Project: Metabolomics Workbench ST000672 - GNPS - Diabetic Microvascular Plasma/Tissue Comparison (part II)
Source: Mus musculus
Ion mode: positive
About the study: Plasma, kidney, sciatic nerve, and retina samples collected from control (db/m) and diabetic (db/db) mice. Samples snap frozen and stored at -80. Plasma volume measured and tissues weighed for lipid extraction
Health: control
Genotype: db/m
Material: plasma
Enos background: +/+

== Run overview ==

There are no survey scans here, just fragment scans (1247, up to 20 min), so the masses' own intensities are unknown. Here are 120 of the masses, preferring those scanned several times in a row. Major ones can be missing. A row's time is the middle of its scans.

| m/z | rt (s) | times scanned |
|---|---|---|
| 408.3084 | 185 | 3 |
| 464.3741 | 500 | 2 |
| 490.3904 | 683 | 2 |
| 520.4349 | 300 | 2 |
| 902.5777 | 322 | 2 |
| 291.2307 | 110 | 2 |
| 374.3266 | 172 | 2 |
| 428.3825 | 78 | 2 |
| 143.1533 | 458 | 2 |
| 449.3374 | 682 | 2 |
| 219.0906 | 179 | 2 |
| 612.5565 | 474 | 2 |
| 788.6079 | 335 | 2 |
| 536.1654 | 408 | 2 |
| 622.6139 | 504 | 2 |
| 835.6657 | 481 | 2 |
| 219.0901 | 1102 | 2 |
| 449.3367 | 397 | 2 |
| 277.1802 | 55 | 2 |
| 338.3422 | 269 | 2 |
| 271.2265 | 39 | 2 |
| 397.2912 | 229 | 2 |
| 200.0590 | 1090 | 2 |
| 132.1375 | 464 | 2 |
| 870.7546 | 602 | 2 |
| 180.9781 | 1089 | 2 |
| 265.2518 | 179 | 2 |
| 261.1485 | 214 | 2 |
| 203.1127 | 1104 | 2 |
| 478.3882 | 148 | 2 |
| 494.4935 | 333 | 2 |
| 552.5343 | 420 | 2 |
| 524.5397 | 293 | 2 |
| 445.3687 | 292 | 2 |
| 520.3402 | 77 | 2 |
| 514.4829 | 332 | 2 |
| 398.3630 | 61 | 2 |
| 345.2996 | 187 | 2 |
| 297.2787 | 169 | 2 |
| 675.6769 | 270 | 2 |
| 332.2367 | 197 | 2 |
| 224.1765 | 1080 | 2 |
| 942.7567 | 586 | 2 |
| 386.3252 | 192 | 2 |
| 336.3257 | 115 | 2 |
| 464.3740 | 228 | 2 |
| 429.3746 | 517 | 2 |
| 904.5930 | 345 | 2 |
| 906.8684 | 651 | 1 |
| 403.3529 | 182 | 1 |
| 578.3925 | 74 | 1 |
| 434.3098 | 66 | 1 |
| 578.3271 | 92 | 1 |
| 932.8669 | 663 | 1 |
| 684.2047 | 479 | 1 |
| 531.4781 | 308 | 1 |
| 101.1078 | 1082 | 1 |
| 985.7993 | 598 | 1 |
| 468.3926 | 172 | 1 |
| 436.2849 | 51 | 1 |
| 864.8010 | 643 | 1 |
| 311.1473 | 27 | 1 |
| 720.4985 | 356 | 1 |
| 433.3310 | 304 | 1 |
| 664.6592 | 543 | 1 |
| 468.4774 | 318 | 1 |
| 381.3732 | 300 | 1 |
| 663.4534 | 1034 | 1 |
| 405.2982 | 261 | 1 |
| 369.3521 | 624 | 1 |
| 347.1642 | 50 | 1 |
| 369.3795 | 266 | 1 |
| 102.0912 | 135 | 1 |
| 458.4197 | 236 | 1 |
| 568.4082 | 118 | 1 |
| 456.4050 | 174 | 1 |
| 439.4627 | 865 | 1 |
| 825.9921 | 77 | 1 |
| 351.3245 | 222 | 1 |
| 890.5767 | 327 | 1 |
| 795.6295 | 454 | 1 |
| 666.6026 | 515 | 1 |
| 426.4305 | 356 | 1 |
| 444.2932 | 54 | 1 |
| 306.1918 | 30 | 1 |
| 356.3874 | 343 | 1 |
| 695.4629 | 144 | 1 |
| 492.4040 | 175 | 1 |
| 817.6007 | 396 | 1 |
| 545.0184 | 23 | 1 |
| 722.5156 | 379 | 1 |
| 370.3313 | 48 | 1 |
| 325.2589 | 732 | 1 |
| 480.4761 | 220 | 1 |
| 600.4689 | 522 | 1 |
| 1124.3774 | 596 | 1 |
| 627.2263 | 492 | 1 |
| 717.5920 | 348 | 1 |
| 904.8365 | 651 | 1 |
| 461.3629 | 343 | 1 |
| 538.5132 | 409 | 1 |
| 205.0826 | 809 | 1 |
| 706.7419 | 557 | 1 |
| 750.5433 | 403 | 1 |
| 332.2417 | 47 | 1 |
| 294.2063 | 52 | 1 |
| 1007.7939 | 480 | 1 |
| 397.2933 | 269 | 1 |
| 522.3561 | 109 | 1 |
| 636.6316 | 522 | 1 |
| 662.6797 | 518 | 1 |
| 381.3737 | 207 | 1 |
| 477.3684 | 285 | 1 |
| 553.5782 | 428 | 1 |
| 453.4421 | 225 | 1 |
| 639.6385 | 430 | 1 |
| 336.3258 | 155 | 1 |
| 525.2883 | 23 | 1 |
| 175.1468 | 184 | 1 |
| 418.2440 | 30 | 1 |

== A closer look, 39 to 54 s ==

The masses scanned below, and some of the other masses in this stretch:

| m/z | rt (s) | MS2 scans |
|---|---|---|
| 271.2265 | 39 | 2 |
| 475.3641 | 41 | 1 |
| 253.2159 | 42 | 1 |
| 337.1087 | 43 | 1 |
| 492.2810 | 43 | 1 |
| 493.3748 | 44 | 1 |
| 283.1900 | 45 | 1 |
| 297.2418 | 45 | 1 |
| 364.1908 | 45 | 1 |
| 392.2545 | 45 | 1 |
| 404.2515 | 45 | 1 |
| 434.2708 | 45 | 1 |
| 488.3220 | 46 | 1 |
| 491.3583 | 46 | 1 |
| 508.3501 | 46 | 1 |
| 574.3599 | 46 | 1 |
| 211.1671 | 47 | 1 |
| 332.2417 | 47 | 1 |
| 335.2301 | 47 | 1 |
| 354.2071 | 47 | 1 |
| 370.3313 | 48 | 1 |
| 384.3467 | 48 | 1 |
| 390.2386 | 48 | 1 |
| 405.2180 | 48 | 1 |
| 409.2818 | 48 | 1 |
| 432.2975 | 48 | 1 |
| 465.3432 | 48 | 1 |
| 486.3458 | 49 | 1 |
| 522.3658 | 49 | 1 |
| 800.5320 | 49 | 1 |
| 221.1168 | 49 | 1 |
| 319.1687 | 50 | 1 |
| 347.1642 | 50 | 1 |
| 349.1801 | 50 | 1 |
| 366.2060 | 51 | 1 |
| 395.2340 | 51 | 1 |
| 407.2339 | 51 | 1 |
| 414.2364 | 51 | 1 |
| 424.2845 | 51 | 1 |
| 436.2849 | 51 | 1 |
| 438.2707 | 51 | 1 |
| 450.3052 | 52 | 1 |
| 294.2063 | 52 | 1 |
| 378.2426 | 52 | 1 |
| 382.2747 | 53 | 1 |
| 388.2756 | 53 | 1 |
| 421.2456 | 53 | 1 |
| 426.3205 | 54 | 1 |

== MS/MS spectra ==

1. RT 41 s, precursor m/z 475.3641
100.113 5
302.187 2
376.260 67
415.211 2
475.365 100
Tentative formulas, best first: C27H47N4O3+, score 0.12. Low-mass fragments fit 100.113 C6H14N+.

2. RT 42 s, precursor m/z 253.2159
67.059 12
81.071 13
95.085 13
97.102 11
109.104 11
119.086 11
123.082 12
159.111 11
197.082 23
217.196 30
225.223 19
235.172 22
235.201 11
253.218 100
Ion formula C16H29O2+; adduct and structure open.

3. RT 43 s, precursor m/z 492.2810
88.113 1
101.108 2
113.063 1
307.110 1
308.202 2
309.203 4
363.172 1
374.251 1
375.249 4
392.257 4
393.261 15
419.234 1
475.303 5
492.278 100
Low-mass fragments fit 101.108 C5H13N2+, 88.113 C5H14N+.

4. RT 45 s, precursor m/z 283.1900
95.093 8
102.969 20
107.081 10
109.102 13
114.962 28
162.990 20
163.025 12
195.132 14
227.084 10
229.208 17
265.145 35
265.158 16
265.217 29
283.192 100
Tentative composition C16H27O4+. This spectrum alone may not be enough to confirm it.

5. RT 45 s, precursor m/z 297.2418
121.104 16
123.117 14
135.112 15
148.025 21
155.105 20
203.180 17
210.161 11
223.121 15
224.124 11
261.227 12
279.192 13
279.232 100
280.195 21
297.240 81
Tentative formulas, best first: C18H33O3+, score 0.88. Mass differences fit H2O to 279.232.

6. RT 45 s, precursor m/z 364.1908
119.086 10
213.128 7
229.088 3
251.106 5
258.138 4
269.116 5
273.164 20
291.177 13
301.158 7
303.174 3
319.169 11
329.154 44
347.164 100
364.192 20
Ion formula C23H26NO3+; adduct and structure open. Confidence 0.98.

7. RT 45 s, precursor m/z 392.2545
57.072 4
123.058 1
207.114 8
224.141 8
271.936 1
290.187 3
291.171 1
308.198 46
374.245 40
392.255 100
Ion formula C21H34N3O4+; adduct and structure open. Confidence 1.00. Class: Benzene and substituted derivatives.

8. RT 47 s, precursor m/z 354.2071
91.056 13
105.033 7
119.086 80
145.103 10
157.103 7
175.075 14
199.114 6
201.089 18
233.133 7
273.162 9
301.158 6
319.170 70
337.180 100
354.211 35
Likely formula C22H24O3 ([M+NH4]+, ion C22H28NO3+). Confidence 0.84.

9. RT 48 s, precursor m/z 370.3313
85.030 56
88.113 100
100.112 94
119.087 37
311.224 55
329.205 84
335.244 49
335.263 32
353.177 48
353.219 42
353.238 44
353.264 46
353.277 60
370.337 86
Ion formula C22H44NO3+; adduct and structure open.

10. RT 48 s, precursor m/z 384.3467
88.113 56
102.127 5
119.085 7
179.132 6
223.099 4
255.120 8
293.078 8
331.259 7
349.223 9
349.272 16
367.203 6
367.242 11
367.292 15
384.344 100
Tentative formulas, best first: C23H46NO3+, score 0.20. Low-mass fragments fit 102.127 C6H16N+, 88.113 C5H14N+.

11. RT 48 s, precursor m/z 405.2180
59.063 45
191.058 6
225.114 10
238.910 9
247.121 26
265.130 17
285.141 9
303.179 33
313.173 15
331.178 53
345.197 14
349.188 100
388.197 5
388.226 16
Ion formula C25H29N2O3+; adduct and structure open. Another ion of the same compound would help confirm this.

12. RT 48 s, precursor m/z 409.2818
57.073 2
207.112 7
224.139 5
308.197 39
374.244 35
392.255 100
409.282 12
Tentative composition C21H37N4O4+. Confidence 0.89.
Candidates for C21H33N3O4 [M+NH4]+, with the chance of each:
- CC(C)(C)C(=O)Nc1cc(NC(=O)C(C)(C)C)c(O)c(NC(=O)C(C)(C)C)c1 (in silico) 17%
- something else 83%

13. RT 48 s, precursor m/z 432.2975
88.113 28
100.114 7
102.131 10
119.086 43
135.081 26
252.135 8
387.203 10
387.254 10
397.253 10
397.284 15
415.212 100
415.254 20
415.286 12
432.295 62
Low-mass fragments fit 119.086 C9H11+, 88.113 C5H14N+.

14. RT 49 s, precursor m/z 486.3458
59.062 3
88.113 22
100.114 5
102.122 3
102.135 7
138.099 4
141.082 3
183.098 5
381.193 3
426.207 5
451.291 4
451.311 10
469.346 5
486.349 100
Mass differences fit H2O + NH3 to 451.311. Low-mass fragments fit 88.113 C5H14N+.

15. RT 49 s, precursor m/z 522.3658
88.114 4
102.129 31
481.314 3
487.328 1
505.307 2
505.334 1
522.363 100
Tentative formulas, best first: C26H52NO9+, score 0.14. Low-mass fragments fit 102.129 C6H16N+.

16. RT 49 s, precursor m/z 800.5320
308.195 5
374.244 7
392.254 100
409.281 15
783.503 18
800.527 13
Tentative composition C42H70N7O8+. Another ion of the same compound would help confirm this. Confidence 0.63.

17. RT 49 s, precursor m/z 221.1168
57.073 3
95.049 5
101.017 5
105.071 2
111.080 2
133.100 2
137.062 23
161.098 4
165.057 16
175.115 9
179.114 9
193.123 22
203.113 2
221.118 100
Ion formula C13H17O3+; adduct and structure open. A better scan would help confirm this.

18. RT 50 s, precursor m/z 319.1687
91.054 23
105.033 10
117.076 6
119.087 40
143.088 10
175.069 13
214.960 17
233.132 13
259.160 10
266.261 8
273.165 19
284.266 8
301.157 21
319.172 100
Elutes with scan 8, and together they fit one molecule, C22H24O3, as [M+NH4]+ there and [M+H-H2O]+ here. Going by this scan only: Tentative formulas, best first: C14H27N2O4S+, score 0.39. Mass differences fit CH2O2 to 273.165. Low-mass fragments fit 119.087 C9H11+.

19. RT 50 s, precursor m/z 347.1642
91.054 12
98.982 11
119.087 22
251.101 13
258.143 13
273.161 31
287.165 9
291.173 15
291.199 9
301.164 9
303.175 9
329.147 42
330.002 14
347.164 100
Mass differences fit CO2 to 303.175. Low-mass fragments fit 91.054 C7H7+. Often a marker: 91.054 (benzyl or tropylium); isomers are possible.

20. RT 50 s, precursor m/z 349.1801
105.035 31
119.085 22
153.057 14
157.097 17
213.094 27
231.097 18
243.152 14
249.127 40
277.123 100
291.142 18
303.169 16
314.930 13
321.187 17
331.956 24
Mass differences fit CO to 321.187.

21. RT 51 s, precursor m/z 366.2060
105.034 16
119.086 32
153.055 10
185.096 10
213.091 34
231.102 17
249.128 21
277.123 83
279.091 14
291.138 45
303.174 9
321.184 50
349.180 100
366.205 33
Tentative formulas, best first: C23H28NO3+, score 0.83; C15H32N3O5S+, score 0.15. Mass differences fit NH3 to 349.180, CH3NO to 321.184. Low-mass fragments fit 119.086 C9H11+.

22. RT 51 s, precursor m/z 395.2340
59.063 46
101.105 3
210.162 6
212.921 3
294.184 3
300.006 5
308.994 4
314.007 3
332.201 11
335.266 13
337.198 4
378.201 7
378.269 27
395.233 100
Ion formula C24H31N2O3+; adduct and structure open. Another ion of the same compound would help confirm this.

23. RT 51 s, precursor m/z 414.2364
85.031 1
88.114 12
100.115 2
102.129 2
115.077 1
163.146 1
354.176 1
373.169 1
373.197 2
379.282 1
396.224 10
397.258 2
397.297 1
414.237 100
Likely formula C21H33N3O4 ([M+Na]+, ion C21H33N3NaO4+). Confidence 0.89. Class: Benzene and substituted derivatives. Another ion of the same compound would help confirm this.

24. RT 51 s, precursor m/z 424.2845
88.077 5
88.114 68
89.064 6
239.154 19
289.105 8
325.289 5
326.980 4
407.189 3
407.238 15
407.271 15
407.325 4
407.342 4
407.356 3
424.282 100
Low-mass fragments fit 88.114 C5H14N+, 88.077 C4H10NO+.

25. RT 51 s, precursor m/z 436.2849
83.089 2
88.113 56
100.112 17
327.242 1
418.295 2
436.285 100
Low-mass fragments fit 100.112 C6H14N+, 88.113 C5H14N+.

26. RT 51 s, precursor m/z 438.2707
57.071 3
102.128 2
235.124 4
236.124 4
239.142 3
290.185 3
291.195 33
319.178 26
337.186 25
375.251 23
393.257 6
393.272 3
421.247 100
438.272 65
Likely formula C21H32N4O5 ([M+NH4]+, ion C21H36N5O5+). Confidence 0.82.
Candidates for C21H32N4O5 [M+NH4]+, with the chance of each:
- CC(C)(C)C(=O)Nc1cc(NC(=O)C(C)(C)C)c([N+](=O)[O-])cc1NC(=O)C(C)(C)C (in silico) 20%
- something else 80%

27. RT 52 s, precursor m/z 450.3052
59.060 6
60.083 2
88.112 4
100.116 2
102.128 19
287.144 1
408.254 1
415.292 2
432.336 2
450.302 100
Low-mass fragments fit 102.128 C6H16N+, 88.112 C5H14N+, 59.060 C2H7N2+.

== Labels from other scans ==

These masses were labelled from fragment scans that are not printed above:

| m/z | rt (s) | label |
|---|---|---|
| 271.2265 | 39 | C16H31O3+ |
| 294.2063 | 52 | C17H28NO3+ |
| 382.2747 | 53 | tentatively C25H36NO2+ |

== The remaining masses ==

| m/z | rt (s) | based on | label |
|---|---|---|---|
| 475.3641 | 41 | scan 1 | unassigned |
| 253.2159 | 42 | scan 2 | probably C16H29O2+ |
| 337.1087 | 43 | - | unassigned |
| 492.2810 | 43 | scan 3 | unassigned |
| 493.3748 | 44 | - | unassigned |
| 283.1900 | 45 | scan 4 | tentatively C16H27O4+ |
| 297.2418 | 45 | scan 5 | unassigned |
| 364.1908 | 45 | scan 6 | C23H26NO3+ |
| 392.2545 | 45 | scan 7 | C21H34N3O4+ |
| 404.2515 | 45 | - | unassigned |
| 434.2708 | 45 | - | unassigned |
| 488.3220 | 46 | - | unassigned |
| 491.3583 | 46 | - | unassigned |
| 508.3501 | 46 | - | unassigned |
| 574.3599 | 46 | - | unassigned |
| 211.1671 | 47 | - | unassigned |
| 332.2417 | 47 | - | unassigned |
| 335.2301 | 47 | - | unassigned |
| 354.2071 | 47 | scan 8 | probably C22H24O3 [M+NH4]+ |
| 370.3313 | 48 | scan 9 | probably C22H44NO3+ |
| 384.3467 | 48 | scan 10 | unassigned |
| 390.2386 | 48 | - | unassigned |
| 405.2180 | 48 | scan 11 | probably C25H29N2O3+ |
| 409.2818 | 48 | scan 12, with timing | probably [M+NH4]+ of the molecule that gives 414.2364 (C21H33N3O4) |
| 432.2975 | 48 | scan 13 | unassigned |
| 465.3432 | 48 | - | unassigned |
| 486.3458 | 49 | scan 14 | unassigned |
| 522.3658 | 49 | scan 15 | unassigned |
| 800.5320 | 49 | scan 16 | tentatively C42H70N7O8+ |
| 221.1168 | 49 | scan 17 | probably C13H17O3+ |
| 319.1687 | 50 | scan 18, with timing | probably [M+H-H2O]+ of the molecule that gives 354.2071 (C22H24O3) |
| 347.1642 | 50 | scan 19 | unassigned |
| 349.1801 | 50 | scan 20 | unassigned |
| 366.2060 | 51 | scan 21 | unassigned |
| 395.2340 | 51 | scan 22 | probably C24H31N2O3+ |
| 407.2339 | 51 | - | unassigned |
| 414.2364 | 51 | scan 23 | probably C21H33N3O4 [M+Na]+ |
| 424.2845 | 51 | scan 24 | unassigned |
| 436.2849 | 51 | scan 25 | unassigned |
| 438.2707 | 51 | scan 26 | probably C21H32N4O5 [M+NH4]+ |
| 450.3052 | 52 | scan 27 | unassigned |
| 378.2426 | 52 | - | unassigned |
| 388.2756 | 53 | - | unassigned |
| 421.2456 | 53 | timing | probably [M+H]+ of the molecule that gives 438.2707 (C21H32N4O5) |
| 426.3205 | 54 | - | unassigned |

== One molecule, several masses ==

- At 47 s, 2 masses probably come from one molecule, C22H24O3: 354.2071 [M+NH4]+ and 319.1687 [M+H-H2O]+.
- At 51 s, 2 masses probably come from one molecule, C21H33N3O4: 414.2364 [M+Na]+ and 409.2818 [M+NH4]+.
- At 51 s, 2 masses probably come from one molecule, C21H32N4O5: 438.2707 [M+NH4]+ and 421.2456 [M+H]+.